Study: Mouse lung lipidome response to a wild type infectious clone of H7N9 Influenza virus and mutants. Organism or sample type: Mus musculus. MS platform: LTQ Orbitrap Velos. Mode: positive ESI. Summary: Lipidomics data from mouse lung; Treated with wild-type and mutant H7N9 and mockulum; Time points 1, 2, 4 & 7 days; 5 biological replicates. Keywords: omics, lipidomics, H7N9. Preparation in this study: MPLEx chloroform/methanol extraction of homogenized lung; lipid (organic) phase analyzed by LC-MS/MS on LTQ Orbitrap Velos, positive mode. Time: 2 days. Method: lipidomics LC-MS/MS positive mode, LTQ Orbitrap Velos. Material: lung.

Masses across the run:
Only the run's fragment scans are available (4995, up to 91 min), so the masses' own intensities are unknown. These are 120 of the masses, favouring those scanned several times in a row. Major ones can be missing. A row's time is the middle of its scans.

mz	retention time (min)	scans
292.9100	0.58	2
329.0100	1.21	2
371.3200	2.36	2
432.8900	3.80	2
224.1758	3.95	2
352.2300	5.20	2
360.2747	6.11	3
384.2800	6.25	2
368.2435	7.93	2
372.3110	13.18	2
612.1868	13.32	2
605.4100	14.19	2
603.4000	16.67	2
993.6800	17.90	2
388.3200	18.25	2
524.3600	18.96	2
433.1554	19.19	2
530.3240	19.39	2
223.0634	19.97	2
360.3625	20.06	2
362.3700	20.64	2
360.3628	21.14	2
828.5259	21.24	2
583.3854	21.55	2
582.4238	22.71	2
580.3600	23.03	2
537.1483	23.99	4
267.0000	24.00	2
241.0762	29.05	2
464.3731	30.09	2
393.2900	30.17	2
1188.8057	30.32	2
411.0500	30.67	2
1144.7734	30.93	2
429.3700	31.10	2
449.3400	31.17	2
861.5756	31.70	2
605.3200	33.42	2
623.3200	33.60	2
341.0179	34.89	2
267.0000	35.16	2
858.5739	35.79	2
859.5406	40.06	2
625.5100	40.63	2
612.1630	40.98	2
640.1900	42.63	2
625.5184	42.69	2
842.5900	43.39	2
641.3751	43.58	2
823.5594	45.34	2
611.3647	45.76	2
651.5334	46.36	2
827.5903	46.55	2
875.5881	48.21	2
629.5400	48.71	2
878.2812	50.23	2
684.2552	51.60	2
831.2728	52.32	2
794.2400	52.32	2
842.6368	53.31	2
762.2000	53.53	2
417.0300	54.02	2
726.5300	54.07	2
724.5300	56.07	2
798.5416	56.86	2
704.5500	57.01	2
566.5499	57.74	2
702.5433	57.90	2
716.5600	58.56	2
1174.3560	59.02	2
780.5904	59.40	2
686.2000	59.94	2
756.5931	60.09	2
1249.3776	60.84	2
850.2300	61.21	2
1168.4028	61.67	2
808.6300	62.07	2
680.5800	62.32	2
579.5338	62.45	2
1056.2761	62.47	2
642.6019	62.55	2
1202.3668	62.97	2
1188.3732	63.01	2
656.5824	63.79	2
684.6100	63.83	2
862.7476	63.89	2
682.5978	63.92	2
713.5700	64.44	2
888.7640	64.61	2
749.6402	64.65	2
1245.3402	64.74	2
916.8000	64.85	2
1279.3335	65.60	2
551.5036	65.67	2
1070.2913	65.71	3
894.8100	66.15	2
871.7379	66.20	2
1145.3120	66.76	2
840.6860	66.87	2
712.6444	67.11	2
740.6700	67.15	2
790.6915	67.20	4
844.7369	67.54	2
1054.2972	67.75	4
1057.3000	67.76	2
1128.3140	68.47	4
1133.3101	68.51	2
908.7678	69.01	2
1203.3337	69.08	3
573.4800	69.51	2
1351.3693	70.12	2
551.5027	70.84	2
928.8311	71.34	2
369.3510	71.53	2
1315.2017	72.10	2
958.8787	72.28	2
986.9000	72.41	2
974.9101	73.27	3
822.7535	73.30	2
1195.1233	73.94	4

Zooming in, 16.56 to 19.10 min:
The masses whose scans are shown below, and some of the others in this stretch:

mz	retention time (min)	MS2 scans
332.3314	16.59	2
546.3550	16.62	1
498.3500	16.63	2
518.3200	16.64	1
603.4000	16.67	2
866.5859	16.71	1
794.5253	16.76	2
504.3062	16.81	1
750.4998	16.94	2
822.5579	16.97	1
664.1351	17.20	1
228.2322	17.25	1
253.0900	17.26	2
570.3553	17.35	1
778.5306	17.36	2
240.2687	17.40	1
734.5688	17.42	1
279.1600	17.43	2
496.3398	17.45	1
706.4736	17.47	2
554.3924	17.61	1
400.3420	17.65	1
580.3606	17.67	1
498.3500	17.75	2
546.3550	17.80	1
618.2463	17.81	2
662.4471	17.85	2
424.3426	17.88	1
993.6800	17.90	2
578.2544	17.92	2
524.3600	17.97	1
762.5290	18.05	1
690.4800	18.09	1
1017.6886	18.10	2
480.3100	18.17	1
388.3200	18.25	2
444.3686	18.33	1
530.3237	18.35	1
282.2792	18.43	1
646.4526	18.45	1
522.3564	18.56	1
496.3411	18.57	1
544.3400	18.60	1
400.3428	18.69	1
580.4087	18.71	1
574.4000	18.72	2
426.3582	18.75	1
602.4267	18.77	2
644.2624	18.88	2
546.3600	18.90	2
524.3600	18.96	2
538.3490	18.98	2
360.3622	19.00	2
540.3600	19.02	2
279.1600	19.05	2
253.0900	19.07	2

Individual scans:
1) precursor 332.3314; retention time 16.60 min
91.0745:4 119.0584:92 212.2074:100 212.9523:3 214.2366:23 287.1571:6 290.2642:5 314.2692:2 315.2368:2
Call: Composition C23H42N+; not identified further. A better scan would help confirm this. Some main peaks are unassigned, so the spectrum may be mixed.

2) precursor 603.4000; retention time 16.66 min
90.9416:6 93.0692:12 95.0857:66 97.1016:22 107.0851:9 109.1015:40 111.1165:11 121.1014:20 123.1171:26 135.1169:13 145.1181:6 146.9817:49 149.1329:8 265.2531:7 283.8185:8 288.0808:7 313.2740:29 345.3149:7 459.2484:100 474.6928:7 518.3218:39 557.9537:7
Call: Low-mass fragments fit 149.1329 C11H17+, 135.1169 C10H15+, 123.1171 C9H15+, 121.1014 C9H13+, 111.1165 C8H15+, 109.1015 C8H13+, 107.0851 C8H11+, 97.1016 C7H13+, 95.0857 C7H11+.

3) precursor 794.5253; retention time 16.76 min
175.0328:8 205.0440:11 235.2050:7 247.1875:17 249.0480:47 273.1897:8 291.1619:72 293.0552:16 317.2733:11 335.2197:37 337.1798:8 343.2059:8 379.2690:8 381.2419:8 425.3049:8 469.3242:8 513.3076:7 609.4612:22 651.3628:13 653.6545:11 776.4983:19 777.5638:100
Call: Composition C40H76NO14+; not identified further. A better scan would help confirm this.

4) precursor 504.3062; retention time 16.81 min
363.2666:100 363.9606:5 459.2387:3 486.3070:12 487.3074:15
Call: Formula candidates: C25H47NO7P+, score 0.09.

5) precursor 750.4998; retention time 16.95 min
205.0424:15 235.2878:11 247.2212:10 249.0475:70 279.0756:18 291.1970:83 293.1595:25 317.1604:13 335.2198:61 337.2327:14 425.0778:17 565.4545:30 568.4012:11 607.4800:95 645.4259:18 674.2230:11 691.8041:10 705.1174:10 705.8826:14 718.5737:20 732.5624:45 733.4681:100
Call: Composition C38H72NO13+; not identified further. A better scan would help confirm this.

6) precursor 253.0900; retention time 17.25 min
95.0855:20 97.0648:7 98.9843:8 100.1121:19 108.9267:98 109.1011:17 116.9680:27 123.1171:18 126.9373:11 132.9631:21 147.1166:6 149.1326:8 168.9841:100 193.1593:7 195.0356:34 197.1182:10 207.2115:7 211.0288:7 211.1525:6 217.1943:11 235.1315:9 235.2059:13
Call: Low-mass fragments fit 149.1326 C11H17+, 147.1166 C11H15+, 123.1171 C9H15+, 109.1011 C8H13+, 97.0648 C6H9O+, 95.0855 C7H11+.

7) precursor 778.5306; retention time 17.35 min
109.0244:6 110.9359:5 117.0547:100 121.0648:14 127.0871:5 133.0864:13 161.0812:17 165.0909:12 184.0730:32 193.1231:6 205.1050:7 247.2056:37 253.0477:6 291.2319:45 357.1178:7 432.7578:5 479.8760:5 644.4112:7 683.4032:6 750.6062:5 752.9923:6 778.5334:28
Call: Low-mass fragments fit 161.0812 C7H13O4+, 133.0864 C6H13O3+, 127.0871 C6H11N2O+, 121.0648 C8H9O+, 117.0547 C5H9O3+.

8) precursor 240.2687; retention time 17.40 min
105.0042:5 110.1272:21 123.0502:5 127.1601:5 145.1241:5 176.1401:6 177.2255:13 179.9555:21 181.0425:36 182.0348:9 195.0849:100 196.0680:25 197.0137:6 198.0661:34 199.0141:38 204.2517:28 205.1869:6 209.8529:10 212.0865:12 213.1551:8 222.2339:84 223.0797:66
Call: Tentative composition C16H34N+. Some main peaks are unassigned, so the spectrum may be mixed.

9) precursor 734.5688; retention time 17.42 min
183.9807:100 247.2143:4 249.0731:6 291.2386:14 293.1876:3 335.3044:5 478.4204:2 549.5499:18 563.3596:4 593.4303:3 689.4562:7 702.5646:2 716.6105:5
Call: Composition C40H81NO8P+; not identified further. A better scan would help confirm this.

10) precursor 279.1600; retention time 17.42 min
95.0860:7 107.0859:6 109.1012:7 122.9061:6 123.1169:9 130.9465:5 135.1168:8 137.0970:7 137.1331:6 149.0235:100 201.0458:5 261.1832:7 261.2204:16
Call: C16H23O4+; most likely C16H22O4 as [M+H]+. No structure assigned. Confidence 0.94.
Peak formulas, by exact mass:
  m/z 95.0860 C7H11+
  m/z 107.0859 C8H11+
  m/z 109.1012 C8H13+
  m/z 123.1169 C9H15+
  m/z 135.1168 C10H15+
  m/z 137.0970 C9H13O+
  m/z 137.1331 C10H17+
  m/z 149.0235 C8H5O3+

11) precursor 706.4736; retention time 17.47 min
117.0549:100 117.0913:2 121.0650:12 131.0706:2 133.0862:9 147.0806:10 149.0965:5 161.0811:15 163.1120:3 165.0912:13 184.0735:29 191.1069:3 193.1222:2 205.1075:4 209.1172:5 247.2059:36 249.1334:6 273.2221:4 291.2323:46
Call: C36H68NO12+; most likely C36H64O12 as [M+NH4]+. No structure assigned. Confidence 0.88.
Peak formulas, by exact mass:
  m/z 117.0549 C5H9O3+
  m/z 121.0650 C8H9O+
  m/z 133.0862 C6H13O3+
  m/z 147.0806 C10H11O+
  m/z 149.0965 C10H13O+
  m/z 161.0811 C7H13O4+
  m/z 165.0912 C10H13O2+
  m/z 209.1172 C12H17O3+
  m/z 247.2059 C17H27O+
  m/z 249.1334 C11H21O6+
  m/z 273.2221 C19H29O+
  m/z 291.2323 C19H31O2+
Ranked candidates for C36H64O12 [M+NH4]+:
  CCCCCCCCCc1ccc(OCCOCCOCCOCCOCCOCCOCCOCCOCCOCC(=O)OC)cc1 0.51
  CCCCCCCCCc1ccc(OCCOCCOCCOCCOCCOCCOCCOCCOCCOCCC(=O)O)cc1 0.11
  something else 0.38

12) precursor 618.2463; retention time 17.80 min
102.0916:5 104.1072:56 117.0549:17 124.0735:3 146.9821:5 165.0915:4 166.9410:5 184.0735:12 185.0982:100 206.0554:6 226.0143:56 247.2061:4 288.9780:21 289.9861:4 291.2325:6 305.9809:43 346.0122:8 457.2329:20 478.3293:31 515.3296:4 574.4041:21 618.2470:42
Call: Low-mass fragments fit 117.0549 C5H9O3+, 104.1072 C5H14NO+. Often a marker: 104.1072 (choline); isomers are possible.

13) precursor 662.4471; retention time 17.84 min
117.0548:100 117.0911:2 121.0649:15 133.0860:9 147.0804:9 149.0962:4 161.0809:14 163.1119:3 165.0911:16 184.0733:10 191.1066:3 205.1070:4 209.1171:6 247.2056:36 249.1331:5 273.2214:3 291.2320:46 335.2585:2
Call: Tentatively CCCCCCCCCc1ccc(OCCOCCOCCOCCOCCOCCOCCOCCOCC(=O)OC)cc1 or a related isomer (C34H60O11, [M+NH4]+). Confidence 0.52.
Peak formulas, by exact mass:
  m/z 117.0548 C5H9O3+
  m/z 121.0649 C8H9O+
  m/z 133.0860 C6H13O3+
  m/z 147.0804 C10H11O+
  m/z 149.0962 C10H13O+
  m/z 161.0809 C7H13O4+
  m/z 165.0911 C10H13O2+
  m/z 205.1070 C9H17O5+
  m/z 209.1171 C12H17O3+
  m/z 247.2056 C17H27O+
  m/z 249.1331 C11H21O6+
  m/z 291.2320 C19H31O2+
Ranked candidates for C34H60O11 [M+NH4]+:
  CCCCCCCCCc1ccc(OCCOCCOCCOCCOCCOCCOCCOCCOCC(=O)OC)cc1 0.32
  CCCCCCCCCc1ccc(OCCOCCOCCOCCOCCOCCOCCOCCOCCC(=O)O)cc1 0.17
  something else 0.51

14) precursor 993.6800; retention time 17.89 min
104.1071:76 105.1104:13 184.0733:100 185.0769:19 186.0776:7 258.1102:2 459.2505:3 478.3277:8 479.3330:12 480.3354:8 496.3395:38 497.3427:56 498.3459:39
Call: Tentative composition C48H101N2O14P2+. What was isolated is the M+2 isotope of that ion. Confidence 0.67.

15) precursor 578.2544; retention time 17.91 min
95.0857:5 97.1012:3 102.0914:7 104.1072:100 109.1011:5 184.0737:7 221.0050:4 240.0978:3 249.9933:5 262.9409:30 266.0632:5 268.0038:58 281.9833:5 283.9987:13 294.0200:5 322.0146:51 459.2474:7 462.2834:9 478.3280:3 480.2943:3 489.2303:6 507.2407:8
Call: Low-mass fragments fit 104.1072 C5H14NO+, 102.0914 C5H12NO+, 95.0857 C7H11+. Often a marker: 104.1072 (choline); isomers are possible.

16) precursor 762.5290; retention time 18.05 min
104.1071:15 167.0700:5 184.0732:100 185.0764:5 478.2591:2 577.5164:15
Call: C40H77NO10P+; most likely C40H76NO10P as [M+H]+. No structure assigned. Confidence 0.87.
Peak formulas, by exact mass:
  m/z 104.1071 C5H14NO+
  m/z 167.0700 C9H11O3+
  m/z 184.0732 C5H15NO4P+

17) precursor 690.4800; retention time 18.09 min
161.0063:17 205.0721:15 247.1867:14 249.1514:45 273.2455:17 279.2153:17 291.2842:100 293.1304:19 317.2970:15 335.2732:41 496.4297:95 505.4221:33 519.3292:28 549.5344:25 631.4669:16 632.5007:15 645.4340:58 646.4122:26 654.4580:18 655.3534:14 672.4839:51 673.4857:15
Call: Mass differences fit 2 H2O to 654.4580.

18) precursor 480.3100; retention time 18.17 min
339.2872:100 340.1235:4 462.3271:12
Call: [M+H]+ of LPE 18:1, C23H46NO7P (rule-based lipid annotation).

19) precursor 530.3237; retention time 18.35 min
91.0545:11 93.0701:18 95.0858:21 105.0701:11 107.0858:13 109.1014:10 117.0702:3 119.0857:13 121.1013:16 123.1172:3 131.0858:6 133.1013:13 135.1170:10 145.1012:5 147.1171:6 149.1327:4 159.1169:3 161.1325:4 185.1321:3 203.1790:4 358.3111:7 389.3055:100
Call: Level 3: LPE 22:4 | C27H48NO7P | [M+H]+.
Peak formulas, by exact mass:
  m/z 91.0545 C7H7+
  m/z 93.0701 C7H9+
  m/z 95.0858 C7H11+
  m/z 105.0701 C8H9+
  m/z 107.0858 C8H11+
  m/z 109.1014 C8H13+
  m/z 119.0857 C9H11+
  m/z 121.1013 C9H13+
  m/z 131.0858 C10H11+
  m/z 133.1013 C10H13+
  m/z 135.1170 C10H15+
  m/z 145.1012 C11H13+
  m/z 147.1171 C11H15+
  m/z 161.1325 C12H17+
  m/z 358.3111 C24H40NO+
  m/z 389.3055 C25H41O3+

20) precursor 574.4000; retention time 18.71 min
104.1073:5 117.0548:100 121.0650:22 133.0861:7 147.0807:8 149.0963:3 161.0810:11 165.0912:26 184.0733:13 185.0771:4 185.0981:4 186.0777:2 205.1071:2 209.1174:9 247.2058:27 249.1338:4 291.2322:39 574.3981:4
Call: Low-mass fragments fit 133.0861 C6H13O3+, 121.0650 C8H9O+, 117.0548 C5H9O3+, 104.1073 C5H14NO+.

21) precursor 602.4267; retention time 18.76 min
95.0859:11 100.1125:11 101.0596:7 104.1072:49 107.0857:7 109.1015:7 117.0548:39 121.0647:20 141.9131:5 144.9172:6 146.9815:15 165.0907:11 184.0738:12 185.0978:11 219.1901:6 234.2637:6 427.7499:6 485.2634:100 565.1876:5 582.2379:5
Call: Low-mass fragments fit 117.0548 C5H9O3+, 109.1015 C8H13+, 107.0857 C8H11+, 104.1072 C5H14NO+, 100.1125 C6H14N+, 95.0859 C7H11+. Often a marker: 104.1072 (choline); isomers are possible.

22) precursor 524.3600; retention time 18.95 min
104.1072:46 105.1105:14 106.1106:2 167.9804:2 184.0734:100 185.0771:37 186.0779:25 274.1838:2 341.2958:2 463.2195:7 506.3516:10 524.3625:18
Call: Tentative composition C26H53NO7P+. What was isolated is the M+2 isotope of that ion. Confidence 0.76.

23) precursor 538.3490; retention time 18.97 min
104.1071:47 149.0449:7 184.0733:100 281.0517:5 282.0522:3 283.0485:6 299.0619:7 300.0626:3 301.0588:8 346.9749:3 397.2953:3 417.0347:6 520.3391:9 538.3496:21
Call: Likely the lipid LPC 18:1;O (C26H52NO8P, [M+H]+). Confidence 0.89.
Peak formulas, by exact mass:
  m/z 104.1071 C5H14NO+
  m/z 149.0449 C5H9O5+
  m/z 184.0733 C5H15NO4P+
  m/z 520.3391 C26H51NO7P+
  m/z 538.3496 C26H53NO8P+ (precursor)

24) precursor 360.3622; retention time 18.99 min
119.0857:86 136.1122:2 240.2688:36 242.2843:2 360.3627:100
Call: Composition C25H46N+; not identified further. Confidence 1.00.
Peak formulas, by exact mass:
  m/z 119.0857 C9H11+
  m/z 240.2688 C16H34N+
  m/z 360.3627 C25H46N+ (precursor)

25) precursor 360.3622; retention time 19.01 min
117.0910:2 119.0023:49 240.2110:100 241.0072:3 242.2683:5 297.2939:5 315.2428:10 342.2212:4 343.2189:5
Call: Composition C25H46N+; not identified further. A better scan would help confirm this. Some main peaks are unassigned, so the spectrum may be mixed.

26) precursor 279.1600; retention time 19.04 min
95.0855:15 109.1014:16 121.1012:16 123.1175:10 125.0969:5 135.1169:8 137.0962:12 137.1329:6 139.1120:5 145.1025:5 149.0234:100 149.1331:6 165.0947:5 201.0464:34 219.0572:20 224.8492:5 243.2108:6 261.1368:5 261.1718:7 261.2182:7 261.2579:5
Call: Tentative composition C16H23O4+. Confidence 0.71. Class: Benzene and substituted derivatives.
Peak formulas, by exact mass:
  m/z 95.0855 C7H11+
  m/z 109.1014 C8H13+
  m/z 121.1012 C9H13+
  m/z 123.1175 C9H15+
  m/z 125.0969 C8H13O+
  m/z 135.1169 C10H15+
  m/z 137.0962 C9H13O+
  m/z 137.1329 C10H17+
  m/z 139.1120 C9H15O+
  m/z 149.0234 C8H5O3+
  m/z 149.1331 C11H17+

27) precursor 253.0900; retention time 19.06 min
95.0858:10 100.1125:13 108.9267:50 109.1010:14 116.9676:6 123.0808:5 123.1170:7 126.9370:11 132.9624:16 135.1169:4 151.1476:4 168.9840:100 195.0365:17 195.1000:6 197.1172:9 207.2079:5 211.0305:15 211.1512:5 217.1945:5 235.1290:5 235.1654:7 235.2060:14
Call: Low-mass fragments fit 123.1170 C9H15+, 123.0808 C8H11O+, 109.1010 C8H13+, 95.0858 C7H11+.

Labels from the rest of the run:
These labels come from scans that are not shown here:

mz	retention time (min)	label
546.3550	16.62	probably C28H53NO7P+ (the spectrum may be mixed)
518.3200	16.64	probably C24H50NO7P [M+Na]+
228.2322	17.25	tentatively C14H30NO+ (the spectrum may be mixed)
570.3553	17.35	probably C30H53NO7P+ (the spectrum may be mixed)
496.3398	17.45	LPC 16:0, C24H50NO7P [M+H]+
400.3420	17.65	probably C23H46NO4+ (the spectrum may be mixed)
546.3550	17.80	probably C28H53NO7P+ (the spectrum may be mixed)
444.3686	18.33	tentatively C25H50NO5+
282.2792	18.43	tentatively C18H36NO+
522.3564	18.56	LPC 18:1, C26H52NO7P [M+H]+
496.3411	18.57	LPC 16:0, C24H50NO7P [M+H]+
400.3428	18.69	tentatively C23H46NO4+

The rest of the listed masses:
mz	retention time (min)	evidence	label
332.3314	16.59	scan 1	probably C23H42N+ (the spectrum may be mixed)
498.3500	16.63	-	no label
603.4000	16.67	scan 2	no label
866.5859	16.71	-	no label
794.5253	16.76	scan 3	probably C40H76NO14+
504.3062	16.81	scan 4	no label
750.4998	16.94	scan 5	probably C38H72NO13+
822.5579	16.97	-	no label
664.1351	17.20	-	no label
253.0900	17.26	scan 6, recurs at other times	no label (perhaps background, or a peak's tail)
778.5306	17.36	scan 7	no label
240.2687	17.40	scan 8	tentatively C16H34N+ (the spectrum may be mixed)
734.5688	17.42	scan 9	probably C40H81NO8P+
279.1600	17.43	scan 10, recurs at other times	probably C16H22O4 [M+H]+ (perhaps background, or a peak's tail)
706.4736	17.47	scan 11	probably C36H64O12 [M+NH4]+
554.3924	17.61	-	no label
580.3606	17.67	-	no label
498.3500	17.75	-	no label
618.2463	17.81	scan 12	no label
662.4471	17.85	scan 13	tentatively CCCCCCCCCc1ccc(OCCOCCOCCOCCOCCOCCOCCOCCOCC(=O)OC)cc1 or an isomer, C34H60O11 [M+NH4]+, usually a lab contaminant
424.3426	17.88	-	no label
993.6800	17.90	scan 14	perhaps an isotope peak of C48H101N2O14P2+
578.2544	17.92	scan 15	no label
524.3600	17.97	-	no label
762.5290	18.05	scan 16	probably C40H76NO10P [M+H]+
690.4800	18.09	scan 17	no label
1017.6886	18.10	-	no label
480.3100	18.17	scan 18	LPE 18:1, C23H46NO7P [M+H]+
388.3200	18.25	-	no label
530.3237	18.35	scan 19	LPE 22:4, C27H48NO7P [M+H]+
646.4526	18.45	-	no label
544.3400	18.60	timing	probably [M+Na]+ of the molecule that gives 522.3564 (LPC 18:1)
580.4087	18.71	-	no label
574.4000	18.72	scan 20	no label
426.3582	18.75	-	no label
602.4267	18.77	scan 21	no label
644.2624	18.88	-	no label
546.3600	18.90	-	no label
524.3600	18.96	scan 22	perhaps an isotope peak of C26H53NO7P+
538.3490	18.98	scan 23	likely LPC 18:1;O, C26H52NO8P [M+H]+
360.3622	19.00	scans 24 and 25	C25H46N+
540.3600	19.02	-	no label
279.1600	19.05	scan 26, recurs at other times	tentatively C16H23O4+ (perhaps background, or a peak's tail)
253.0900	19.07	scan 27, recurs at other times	no label (perhaps background, or a peak's tail)

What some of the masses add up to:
- At 18.56 min, 2 masses probably come from one molecule, LPC 18:1 (C26H52NO7P): 522.3564 [M+H]+ and 544.3400 [M+Na]+.